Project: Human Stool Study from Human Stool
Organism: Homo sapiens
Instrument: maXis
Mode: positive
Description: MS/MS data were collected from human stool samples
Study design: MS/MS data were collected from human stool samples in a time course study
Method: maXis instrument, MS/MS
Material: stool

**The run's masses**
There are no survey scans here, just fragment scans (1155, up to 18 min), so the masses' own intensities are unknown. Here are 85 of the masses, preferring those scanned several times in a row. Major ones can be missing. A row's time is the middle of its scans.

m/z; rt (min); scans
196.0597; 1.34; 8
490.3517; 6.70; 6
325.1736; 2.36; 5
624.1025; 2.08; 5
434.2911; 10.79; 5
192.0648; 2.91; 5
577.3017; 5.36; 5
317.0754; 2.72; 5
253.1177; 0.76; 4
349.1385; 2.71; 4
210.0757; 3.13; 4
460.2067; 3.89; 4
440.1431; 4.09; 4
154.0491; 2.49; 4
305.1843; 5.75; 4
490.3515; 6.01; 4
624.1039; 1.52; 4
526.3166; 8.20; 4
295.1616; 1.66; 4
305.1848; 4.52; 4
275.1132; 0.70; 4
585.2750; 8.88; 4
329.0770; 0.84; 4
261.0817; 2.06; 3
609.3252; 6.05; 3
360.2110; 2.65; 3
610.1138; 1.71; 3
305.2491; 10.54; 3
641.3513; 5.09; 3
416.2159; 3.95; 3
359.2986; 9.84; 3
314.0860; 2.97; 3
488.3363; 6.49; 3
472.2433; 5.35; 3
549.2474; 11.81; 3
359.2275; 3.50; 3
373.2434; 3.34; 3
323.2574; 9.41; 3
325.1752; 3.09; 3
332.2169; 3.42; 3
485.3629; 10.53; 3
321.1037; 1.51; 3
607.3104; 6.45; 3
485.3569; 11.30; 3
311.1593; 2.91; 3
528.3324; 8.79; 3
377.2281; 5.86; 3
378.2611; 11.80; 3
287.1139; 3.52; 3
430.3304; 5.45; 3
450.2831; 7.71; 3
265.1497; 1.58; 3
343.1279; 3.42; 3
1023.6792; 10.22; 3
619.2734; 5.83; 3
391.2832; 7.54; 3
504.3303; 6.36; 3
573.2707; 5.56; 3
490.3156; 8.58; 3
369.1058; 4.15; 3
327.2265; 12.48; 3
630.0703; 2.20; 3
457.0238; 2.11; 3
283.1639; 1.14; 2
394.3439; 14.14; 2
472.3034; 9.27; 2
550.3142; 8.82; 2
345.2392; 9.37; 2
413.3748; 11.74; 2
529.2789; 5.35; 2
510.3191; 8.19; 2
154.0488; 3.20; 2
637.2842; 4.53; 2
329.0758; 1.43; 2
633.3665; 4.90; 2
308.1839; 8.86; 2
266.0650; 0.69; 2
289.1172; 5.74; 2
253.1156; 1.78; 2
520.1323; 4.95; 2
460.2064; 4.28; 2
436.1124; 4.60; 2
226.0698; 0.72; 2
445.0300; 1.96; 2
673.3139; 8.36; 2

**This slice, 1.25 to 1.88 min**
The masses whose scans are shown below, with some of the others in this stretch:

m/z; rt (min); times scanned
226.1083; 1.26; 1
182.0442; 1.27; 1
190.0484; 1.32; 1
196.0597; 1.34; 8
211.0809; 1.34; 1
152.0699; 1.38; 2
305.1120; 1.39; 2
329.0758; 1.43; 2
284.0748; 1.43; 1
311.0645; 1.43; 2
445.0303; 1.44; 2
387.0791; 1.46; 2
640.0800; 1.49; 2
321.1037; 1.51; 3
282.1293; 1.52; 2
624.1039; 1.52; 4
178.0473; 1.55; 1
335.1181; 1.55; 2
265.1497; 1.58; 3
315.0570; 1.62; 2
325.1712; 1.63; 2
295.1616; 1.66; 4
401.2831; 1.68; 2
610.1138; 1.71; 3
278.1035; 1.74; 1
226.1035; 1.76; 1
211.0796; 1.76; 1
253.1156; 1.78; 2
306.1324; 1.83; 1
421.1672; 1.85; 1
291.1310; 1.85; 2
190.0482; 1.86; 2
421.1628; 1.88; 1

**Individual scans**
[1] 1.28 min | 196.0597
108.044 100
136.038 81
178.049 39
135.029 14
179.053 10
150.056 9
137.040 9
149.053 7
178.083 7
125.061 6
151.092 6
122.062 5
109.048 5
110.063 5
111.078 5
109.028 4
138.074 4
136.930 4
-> Likely N-Acetyl Mesalazine, CC(=O)Nc1ccc(O)c(C(=O)O)c1 or a close isomer (C9H9NO4, [M+H]+). Confidence 0.90.
Annotated peaks: 108.044 C6H6NO+ (loss of C3H4O3); 109.028 C6H5O2+ (loss of C3H5NO2); 136.038 C7H6NO2+ (loss of C2H4O2); 178.049 C9H8NO3+ (loss of H2O)
Structure candidates for C9H9NO4 [M+H]+, most likely first: N-Acetyl Mesalazine, CC(=O)Nc1ccc(O)c(C(=O)O)c1 (0.46); none of these (0.54)

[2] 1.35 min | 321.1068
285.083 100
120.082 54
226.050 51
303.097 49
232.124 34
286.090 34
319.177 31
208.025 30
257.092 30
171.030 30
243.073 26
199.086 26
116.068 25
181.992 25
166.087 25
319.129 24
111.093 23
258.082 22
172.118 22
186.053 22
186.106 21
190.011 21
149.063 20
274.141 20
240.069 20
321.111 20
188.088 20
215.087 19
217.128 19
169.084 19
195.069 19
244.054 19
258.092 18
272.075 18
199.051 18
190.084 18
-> Losses from the precursor: H2O to 303.097, CH2O2 + H2O to 257.092.

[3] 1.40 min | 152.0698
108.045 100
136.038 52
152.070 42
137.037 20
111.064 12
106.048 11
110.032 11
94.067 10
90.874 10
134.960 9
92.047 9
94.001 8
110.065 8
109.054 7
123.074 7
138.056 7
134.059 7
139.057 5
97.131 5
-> Best ion formula, uncertain: C8H10NO2+. The call may need more than this one scan. Confidence 0.77.
Annotated peaks: 108.045 C6H6NO+ (loss of C2H4O); 134.059 C8H8NO+ (loss of H2O); 136.038 C7H6NO2+ (loss of CH4); 152.070 precursor

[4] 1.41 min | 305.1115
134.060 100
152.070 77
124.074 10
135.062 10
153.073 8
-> C15H17N2O5+; most likely C15H16N2O5 as [M+H]+. No structure assigned. Confidence 0.94. Likely class: Pyridines and derivatives.
Annotated peaks: 124.074 C7H10NO+ (loss of C8H7NO4); 134.060 C8H8NO+ (loss of C7H9NO4); 152.070 C8H10NO2+ (loss of C7H7NO3)

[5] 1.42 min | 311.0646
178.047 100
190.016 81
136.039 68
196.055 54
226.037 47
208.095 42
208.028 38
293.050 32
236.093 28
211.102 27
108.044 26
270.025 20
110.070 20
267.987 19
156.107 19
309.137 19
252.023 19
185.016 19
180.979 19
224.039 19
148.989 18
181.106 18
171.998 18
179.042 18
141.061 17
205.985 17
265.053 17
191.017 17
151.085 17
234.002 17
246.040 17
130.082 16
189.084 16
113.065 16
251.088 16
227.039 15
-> The ion is C16H11N2O5+. Another ion of the same compound would help confirm this. Much of the strong signal is not assigned to this ion.

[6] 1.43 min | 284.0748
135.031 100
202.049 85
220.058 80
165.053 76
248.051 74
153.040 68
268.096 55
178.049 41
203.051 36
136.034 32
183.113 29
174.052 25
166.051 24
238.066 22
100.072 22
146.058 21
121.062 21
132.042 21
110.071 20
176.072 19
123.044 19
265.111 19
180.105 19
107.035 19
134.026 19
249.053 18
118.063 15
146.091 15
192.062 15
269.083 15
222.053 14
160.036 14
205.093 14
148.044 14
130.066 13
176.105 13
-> The ion is C12H14NO7+. Confidence 0.91.
Annotated peaks: 123.044 C7H7O2+ (loss of C5H7NO5); 130.066 C9H8N+ (loss of C3H6O7); 146.058 C9H8NO+ (loss of C3H6O6); 165.053 C9H9O3+ (loss of C3H5NO4); 178.049 C9H8NO3+ (loss of C3H6O4); 202.049 C11H8NO3+; 220.058 C11H10NO4+ (loss of CH2O2 + H2O)
Structure candidates for C12H13NO7 [M+H]+, most likely first: O=C(O)CCC(Nc1cc(C(=O)O)ccc1O)C(=O)O (0.33); none of these (0.67)

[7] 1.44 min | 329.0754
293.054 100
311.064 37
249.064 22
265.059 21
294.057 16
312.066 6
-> C16H13N2O6+; most likely C16H12N2O6 as [M+H]+. No structure assigned. Confidence 0.98.
Annotated peaks: 249.064 C15H9N2O2+ (loss of CH4O4); 265.059 C15H9N2O3+ (loss of CH2O2 + H2O); 293.054 C16H9N2O4+ (loss of 2 H2O); 311.064 C16H11N2O5+ (loss of H2O)
Structure candidates for C16H12N2O6 [M+H]+, most likely first: Actinocin, Cc1c2oc3c(C)ccc(C(=O)O)c3nc-2c(C(=O)O)c(N)c1=O (0.11); none of these (0.89)

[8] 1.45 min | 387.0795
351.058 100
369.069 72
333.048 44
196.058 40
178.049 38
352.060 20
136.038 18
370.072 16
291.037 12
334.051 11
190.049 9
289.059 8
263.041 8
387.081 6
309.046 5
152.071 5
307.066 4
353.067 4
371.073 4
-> C18H15N2O8+; most likely C18H14N2O8 as [M+H]+. No structure assigned. A better scan would help confirm this. Confidence 0.73.
Annotated peaks: 136.038 C7H6NO2+; 152.071 C8H10NO2+; 178.049 C9H8NO3+; 190.049 C10H8NO3+ (loss of C8H7NO5); 196.058 C9H10NO4+ (loss of C9H5NO4); 289.059 C17H9N2O3+; 351.058 C18H11N2O6+ (loss of 2 H2O); 369.069 C18H13N2O7+ (loss of H2O); 387.081 precursor

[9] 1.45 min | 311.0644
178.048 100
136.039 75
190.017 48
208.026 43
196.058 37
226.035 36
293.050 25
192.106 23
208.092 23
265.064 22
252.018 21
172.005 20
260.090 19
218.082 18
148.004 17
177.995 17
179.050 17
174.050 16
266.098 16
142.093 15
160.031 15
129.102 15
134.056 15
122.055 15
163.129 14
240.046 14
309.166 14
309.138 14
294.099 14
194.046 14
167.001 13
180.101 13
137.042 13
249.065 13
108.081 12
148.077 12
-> The ion is C16H11N2O5+. Another ion of the same compound would help confirm this. Much of the strong signal is not assigned to this ion.

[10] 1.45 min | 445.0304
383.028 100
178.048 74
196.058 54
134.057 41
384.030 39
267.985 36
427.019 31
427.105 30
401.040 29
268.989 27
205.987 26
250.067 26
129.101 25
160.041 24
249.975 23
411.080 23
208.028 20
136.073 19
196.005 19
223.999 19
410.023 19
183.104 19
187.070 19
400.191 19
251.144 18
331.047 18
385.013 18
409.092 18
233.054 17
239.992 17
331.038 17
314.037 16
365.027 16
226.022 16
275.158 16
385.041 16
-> Losses from the precursor: H2O to 427.019, CO2 to 401.040.

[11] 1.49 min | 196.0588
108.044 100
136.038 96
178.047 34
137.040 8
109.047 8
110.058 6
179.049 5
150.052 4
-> [M+H]+ of C9H9NO4, probably N-Acetyl Mesalazine, CC(=O)Nc1ccc(O)c(C(=O)O)c1. Confidence 0.86.
Annotated peaks: 108.044 C6H6NO+ (loss of C3H4O3); 110.058 C6H8NO+ (loss of C3H2O3); 136.038 C7H6NO2+ (loss of C2H4O2)
Structure candidates for C9H9NO4 [M+H]+, most likely first: N-Acetyl Mesalazine, CC(=O)Nc1ccc(O)c(C(=O)O)c1 (0.86); none of these (0.14)

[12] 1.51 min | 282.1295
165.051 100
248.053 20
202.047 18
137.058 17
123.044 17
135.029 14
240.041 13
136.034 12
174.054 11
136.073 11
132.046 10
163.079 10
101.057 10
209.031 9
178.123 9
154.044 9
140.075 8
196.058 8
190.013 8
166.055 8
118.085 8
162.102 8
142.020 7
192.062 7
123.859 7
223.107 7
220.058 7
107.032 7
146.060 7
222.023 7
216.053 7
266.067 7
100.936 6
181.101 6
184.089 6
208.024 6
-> Best ion formula, uncertain: C14H20NO5+. A better scan would help confirm this. Much of the strong signal is not assigned to this ion.

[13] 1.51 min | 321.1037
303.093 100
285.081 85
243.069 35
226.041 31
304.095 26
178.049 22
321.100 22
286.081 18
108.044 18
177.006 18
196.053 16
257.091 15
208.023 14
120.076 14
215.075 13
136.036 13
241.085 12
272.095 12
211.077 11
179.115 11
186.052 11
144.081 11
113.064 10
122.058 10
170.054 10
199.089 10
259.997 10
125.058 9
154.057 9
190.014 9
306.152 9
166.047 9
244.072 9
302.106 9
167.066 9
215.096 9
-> Losses from the precursor: H2O to 303.093, 2 H2O to 285.081.

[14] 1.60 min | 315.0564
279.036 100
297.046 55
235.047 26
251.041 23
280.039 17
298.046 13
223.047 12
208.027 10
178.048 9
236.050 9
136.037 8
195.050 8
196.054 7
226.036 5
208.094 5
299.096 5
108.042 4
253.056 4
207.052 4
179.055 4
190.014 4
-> C15H11N2O6+; most likely C15H10N2O6 as [M+H]+. No structure assigned.

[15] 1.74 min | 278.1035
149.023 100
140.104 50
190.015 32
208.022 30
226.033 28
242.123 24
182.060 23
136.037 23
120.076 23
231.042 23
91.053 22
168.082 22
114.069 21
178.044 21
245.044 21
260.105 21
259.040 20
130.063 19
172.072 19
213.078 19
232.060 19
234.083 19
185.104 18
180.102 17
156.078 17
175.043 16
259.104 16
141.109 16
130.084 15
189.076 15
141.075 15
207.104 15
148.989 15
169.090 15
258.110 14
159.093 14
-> Losses from the precursor: C2H6O to 232.060. Fragments with one fitting formula: 141.075 C5H9N4O+.

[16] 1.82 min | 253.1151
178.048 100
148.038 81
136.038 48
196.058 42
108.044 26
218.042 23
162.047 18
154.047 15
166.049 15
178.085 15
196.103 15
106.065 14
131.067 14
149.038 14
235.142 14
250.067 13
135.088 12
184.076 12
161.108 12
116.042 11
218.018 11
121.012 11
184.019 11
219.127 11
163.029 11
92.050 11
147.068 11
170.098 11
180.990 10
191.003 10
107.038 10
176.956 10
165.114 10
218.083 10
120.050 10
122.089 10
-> Best ion formula, uncertain: C12H17N2O4+. A better scan would help confirm this. Confidence 0.65.
Annotated peaks: 92.050 C6H6N+ (loss of C6H11NO4); 106.065 C7H8N+ (loss of C5H9NO4); 108.044 C6H6NO+ (loss of C6H11NO3); 136.038 C7H6NO2+ (loss of C5H11NO2); 148.038 C8H6NO2+ (loss of C4H11NO2); 166.049 C8H8NO3+ (loss of C4H9NO); 178.048 C9H8NO3+ (loss of C3H9NO); 178.085 C10H12NO2+ (loss of C2H5NO2); 196.058 C9H10NO4+ (loss of C3H7N)

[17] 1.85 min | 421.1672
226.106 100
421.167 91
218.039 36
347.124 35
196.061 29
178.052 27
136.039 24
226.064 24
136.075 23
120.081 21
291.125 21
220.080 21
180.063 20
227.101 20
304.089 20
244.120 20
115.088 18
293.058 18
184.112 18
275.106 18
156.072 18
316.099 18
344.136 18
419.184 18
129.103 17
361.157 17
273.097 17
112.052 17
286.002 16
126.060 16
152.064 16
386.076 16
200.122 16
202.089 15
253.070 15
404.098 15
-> Fragments with one fitting formula: 129.103 C6H13N2O+, 120.081 C8H10N+. Often a marker: 120.081 (phenylalanine immonium); isomers are possible.

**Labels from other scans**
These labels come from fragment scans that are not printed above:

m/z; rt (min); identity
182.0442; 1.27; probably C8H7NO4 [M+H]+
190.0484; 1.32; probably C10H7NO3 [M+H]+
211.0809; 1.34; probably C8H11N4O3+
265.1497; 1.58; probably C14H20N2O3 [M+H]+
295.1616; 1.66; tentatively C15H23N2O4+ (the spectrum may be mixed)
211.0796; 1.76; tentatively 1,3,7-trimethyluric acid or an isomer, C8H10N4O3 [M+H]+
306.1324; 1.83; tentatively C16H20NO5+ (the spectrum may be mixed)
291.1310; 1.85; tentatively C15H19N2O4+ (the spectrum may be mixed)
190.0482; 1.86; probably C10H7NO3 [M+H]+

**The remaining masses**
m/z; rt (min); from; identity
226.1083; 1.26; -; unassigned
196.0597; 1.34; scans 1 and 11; likely N-Acetyl Mesalazine or an isomer, C9H9NO4 [M+H]+
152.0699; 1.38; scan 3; tentatively C8H10NO2+
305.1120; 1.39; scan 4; probably C15H16N2O5 [M+H]+
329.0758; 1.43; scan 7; probably C16H12N2O6 [M+H]+
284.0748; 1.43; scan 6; C12H14NO7+
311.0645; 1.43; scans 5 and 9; probably C16H11N2O5+ (the spectrum may be mixed)
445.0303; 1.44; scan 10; unassigned
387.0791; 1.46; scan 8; probably C18H14N2O8 [M+H]+
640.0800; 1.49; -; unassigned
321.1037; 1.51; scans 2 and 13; unassigned
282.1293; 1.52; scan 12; tentatively C14H20NO5+ (the spectrum may be mixed)
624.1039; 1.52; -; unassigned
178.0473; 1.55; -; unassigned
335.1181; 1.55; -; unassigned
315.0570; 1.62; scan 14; probably C15H10N2O6 [M+H]+
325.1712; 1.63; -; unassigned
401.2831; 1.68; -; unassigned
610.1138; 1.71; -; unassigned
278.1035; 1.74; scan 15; unassigned
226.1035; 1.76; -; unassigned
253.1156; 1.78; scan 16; tentatively C12H17N2O4+
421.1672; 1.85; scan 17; unassigned
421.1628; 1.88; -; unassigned